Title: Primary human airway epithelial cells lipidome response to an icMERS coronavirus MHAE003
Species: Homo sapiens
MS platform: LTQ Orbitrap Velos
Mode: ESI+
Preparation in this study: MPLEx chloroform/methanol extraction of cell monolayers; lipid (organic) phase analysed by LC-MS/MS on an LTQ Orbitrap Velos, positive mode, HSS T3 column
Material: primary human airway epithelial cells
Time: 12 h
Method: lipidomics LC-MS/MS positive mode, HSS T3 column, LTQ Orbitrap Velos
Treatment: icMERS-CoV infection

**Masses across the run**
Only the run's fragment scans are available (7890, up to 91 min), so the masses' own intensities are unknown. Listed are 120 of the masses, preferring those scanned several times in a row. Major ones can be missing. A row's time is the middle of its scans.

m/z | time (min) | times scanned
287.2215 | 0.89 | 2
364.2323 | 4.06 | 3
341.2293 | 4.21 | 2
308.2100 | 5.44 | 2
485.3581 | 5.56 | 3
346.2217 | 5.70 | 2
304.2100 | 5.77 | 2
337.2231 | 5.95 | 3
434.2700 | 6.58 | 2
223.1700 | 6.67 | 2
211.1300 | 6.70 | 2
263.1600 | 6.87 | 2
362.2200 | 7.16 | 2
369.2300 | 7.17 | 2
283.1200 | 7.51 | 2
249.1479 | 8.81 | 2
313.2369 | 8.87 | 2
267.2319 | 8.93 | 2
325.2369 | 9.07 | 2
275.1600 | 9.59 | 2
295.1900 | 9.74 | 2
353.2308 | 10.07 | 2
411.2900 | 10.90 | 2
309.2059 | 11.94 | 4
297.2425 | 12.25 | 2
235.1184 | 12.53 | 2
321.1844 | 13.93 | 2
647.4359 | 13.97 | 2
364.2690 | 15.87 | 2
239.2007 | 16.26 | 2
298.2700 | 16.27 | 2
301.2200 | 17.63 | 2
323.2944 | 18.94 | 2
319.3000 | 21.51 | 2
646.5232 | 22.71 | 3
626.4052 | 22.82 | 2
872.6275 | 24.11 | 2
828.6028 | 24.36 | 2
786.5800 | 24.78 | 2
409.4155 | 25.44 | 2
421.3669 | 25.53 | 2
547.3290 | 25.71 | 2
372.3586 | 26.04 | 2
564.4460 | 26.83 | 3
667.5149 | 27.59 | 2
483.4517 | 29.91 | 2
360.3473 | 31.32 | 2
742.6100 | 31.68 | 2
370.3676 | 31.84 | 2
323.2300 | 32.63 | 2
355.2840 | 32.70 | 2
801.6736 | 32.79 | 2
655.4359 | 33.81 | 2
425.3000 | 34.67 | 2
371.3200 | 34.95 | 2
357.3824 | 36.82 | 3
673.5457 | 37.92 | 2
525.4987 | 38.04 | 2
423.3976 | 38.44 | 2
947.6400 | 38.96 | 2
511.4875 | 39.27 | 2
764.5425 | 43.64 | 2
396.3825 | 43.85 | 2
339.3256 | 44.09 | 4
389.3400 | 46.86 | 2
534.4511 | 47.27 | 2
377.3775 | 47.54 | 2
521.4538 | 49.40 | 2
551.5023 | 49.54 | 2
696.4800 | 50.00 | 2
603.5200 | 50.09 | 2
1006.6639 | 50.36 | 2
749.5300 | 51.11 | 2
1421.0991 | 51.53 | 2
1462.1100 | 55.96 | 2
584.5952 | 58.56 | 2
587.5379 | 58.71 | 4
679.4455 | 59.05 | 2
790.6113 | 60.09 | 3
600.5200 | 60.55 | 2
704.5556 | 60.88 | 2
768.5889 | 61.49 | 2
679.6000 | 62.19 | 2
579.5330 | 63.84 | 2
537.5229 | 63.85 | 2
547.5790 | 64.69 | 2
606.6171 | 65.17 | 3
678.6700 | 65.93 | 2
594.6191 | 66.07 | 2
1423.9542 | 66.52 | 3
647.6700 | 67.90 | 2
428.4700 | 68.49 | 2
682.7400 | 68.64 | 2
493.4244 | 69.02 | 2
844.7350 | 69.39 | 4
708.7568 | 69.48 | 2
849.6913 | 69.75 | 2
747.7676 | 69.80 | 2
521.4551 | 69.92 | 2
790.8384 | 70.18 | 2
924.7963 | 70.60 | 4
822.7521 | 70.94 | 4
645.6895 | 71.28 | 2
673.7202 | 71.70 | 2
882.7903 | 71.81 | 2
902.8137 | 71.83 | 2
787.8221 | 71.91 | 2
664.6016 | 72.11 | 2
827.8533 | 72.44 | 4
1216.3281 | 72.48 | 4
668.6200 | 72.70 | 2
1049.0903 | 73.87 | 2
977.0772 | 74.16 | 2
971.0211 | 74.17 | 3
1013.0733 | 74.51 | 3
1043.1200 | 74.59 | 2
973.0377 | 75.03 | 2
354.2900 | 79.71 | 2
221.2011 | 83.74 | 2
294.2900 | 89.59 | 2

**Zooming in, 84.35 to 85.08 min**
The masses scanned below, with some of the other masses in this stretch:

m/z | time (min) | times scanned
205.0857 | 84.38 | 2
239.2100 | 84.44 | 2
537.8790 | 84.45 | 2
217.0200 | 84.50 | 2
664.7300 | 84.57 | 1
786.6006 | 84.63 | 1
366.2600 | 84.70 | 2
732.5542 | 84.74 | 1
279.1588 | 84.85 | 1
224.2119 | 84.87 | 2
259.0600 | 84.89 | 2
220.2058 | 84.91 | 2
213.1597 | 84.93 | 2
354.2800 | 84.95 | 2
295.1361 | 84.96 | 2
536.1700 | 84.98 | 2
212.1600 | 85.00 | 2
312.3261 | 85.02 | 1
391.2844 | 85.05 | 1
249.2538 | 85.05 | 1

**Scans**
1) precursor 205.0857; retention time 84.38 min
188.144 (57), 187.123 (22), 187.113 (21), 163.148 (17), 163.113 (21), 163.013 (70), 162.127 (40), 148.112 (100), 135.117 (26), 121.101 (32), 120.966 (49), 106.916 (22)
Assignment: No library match. No formula scored well.

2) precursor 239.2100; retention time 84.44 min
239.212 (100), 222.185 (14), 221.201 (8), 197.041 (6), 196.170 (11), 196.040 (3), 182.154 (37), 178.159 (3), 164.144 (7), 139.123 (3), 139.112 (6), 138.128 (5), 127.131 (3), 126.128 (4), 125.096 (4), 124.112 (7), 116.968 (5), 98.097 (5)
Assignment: Ion C14H27N2O+, likely [M+H]+ of C14H26N2O; structure open.
Assigned peaks: 239.212 = precursor; 222.185 = C14H24NO+ loss of NH3; 221.201 = C14H25N2+ loss of H2O; 196.170 = C12H22NO+ loss of C2H5N; 182.154 = C11H20NO+ loss of C3H7N; 178.159 = C12H20N+ loss of C2H7NO; 164.144 = C11H18N+ loss of C3H9NO; 139.123 = C8H15N2+ loss of C6H12O; 139.112 = C9H15O+ loss of C5H12N2; 138.128 = C9H16N+ loss of C5H11NO; 126.128 = C8H16N+ loss of C6H11NO; 125.096 = C8H13O+ loss of C6H14N2; 124.112 = C8H14N+ loss of C6H13NO; 98.097 = C6H12N+ loss of C8H15NO

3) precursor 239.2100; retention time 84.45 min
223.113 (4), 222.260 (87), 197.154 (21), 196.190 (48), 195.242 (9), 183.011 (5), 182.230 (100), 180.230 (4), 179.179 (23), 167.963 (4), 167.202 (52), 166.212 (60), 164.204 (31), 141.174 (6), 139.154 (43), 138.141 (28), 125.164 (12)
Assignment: Composition C14H27N2O+; not identified further. A better scan would help confirm this. Some main peaks are unassigned, so the spectrum may be mixed.

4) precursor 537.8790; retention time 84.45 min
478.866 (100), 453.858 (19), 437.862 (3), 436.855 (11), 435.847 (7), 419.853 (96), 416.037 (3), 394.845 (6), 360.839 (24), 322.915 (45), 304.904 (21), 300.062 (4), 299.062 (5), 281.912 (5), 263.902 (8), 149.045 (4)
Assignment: Likely inorganic or metal-containing ion.

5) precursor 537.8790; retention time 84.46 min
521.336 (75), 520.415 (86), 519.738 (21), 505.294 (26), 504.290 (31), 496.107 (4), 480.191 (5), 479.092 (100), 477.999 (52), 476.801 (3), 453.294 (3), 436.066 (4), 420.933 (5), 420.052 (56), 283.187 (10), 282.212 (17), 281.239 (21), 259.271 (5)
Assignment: Likely inorganic or metal-containing ion. A better scan would help confirm this.

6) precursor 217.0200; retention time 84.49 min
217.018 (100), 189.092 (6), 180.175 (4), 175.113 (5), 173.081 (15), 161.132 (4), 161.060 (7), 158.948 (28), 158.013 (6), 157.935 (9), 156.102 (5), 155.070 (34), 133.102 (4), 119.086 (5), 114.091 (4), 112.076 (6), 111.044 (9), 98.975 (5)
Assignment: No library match. No formula scored well.

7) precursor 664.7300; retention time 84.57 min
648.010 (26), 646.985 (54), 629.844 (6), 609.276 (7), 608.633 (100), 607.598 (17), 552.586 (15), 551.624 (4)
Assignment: Likely inorganic or metal-containing ion. A better scan would help confirm this.

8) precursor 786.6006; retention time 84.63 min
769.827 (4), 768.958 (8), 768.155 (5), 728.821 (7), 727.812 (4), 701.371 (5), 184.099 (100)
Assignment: Ion formula probably C44H85NO8P+. A better scan would help confirm this.

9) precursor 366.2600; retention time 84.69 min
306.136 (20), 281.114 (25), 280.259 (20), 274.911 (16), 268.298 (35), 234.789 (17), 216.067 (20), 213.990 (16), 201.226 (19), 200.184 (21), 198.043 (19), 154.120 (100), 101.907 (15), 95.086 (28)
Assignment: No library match. No formula scored well. Precursor loses C3H2O3 to 280.259. Fragments with one fitting formula: 95.086 C7H11+.

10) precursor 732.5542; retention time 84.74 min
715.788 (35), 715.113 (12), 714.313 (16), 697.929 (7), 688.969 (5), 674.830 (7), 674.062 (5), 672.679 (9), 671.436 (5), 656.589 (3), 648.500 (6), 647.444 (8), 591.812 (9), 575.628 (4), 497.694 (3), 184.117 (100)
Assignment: Ion formula probably C40H79NO8P+. A better scan would help confirm this. Some main peaks are unassigned, so the spectrum may be mixed.

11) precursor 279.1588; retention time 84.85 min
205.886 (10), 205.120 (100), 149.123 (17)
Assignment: Ion formula probably C16H23O4+.

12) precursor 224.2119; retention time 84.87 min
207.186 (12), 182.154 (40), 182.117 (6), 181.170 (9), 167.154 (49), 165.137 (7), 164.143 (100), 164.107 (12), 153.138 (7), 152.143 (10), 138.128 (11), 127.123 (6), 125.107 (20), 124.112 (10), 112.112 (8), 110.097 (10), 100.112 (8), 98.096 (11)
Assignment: Ion C13H26N3+, likely [M+H]+ of C13H25N3; structure open.
Assigned peaks: 207.186 = C13H23N2+ loss of NH3; 181.170 = C11H21N2+ loss of C2H5N; 167.154 = C10H19N2+ loss of C3H7N; 164.143 = C11H18N+ loss of C2H8N2; 153.138 = C9H17N2+ loss of C4H9N; 152.143 = C10H18N+ loss of C3H8N2; 138.128 = C9H16N+ loss of C4H10N2; 127.123 = C7H15N2+ loss of C6H11N; 125.107 = C7H13N2+ loss of C6H13N; 124.112 = C8H14N+ loss of C5H12N2; 112.112 = C7H14N+ loss of C6H12N2; 110.097 = C7H12N+ loss of C6H14N2; 100.112 = C6H14N+ loss of C7H12N2; 98.096 = C6H12N+ loss of C7H14N2
Candidates for C13H25N3 [M+H]+, with the chance of each: CC(C)C1N2CC3(C)CN1CC(C)(C2)C3N, p=0.11; something else, p=0.89

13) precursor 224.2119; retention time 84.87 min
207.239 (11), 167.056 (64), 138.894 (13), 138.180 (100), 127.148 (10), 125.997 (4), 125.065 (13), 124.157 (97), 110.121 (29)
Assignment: Composition C13H26N3+; not identified further. A better scan would help confirm this. Some main peaks are unassigned, so the spectrum may be mixed.

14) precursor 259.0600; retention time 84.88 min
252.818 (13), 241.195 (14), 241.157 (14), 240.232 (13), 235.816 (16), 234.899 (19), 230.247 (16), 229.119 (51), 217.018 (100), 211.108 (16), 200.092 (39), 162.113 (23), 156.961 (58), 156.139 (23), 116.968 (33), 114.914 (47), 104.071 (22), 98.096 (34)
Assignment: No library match. No formula scored well. Fragments with one fitting formula: 104.071 C4H10NO2+, 98.096 C6H12N+.

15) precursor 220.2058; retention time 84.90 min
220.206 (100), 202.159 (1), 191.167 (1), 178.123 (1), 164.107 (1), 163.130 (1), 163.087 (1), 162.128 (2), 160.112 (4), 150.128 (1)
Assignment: Ion formula probably C15H26N+.

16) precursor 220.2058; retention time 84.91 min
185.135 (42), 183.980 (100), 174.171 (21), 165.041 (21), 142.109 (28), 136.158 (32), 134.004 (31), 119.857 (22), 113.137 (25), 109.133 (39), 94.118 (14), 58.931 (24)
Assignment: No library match. No formula scored well.

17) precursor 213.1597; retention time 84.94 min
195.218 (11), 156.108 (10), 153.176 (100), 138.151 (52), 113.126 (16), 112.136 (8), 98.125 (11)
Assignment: Ion formula probably C11H21N2O2+. A better scan would help confirm this. Some main peaks are unassigned, so the spectrum may be mixed.

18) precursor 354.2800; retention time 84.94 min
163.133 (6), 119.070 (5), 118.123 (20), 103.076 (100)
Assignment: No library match. No formula scored well. Fragments with one fitting formula: 163.133 C8H19O3+, 119.070 C5H11O3+, 118.123 C6H16NO+, 103.076 C5H11O2+.

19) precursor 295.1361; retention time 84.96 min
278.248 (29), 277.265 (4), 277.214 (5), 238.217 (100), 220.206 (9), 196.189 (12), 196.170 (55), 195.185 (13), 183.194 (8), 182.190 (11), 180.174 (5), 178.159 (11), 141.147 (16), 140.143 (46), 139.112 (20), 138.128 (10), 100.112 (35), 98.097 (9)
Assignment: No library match. No formula scored well. Fragments with one fitting formula: 139.112 C9H15O+, 100.112 C6H14N+, 98.097 C6H12N+.

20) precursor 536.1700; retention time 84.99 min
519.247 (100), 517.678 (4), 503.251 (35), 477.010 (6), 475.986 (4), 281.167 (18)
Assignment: Likely siloxane background ion. A better scan would help confirm this.

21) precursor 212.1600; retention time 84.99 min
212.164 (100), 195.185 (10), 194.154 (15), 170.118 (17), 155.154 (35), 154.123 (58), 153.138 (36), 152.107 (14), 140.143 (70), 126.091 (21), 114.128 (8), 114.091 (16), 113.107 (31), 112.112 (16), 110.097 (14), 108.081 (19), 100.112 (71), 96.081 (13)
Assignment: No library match. No formula scored well.

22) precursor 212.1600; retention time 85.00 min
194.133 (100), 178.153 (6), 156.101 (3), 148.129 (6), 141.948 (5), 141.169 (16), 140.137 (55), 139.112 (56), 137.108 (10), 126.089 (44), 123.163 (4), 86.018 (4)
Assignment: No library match. No formula scored well.

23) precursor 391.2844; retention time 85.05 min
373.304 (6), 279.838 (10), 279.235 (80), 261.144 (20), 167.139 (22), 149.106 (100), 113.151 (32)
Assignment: Ion formula probably C24H39O4+. A better scan would help confirm this. Some main peaks are unassigned, so the spectrum may be mixed.

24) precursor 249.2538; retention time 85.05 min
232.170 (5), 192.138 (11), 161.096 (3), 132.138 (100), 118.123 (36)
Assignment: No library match. No formula scored well. Fragments with one fitting formula: 132.138 C7H18NO+, 118.123 C6H16NO+.

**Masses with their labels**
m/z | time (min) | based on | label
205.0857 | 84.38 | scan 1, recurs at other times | unknown (perhaps background, or a peak's tail)
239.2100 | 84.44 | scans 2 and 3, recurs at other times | probably C14H26N2O [M+H]+ (perhaps background, or a peak's tail)
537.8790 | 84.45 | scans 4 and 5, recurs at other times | probably an inorganic or metal-containing ion (perhaps background, or a peak's tail)
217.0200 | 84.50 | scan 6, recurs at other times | unknown (perhaps background, or a peak's tail)
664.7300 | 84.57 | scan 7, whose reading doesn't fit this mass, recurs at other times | unknown (perhaps background, or a peak's tail)
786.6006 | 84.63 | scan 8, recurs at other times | tentatively C44H85NO8P+ (perhaps background, or a peak's tail)
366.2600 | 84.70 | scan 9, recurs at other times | unknown (perhaps background, or a peak's tail)
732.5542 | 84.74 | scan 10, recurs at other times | tentatively C40H79NO8P+ (the spectrum may be mixed) (perhaps background, or a peak's tail)
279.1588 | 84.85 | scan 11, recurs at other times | tentatively C16H23O4+ (perhaps background, or a peak's tail)
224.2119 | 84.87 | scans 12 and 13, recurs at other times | probably C13H25N3 [M+H]+ (perhaps background, or a peak's tail)
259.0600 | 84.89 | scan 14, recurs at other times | unknown (perhaps background, or a peak's tail)
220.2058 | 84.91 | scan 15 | tentatively C15H26N+
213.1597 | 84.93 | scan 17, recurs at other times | tentatively C11H21N2O2+ (the spectrum may be mixed) (perhaps background, or a peak's tail)
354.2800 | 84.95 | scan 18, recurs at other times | unknown (perhaps background, or a peak's tail)
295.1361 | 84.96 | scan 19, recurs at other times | unknown (perhaps background, or a peak's tail)
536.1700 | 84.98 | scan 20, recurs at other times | probably a siloxane background ion (perhaps background, or a peak's tail)
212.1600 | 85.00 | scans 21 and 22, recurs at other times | unknown (perhaps background, or a peak's tail)
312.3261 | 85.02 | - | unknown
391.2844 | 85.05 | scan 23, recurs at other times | tentatively C24H39O4+ (the spectrum may be mixed) (perhaps background, or a peak's tail)
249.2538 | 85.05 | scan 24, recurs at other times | unknown (perhaps background, or a peak's tail)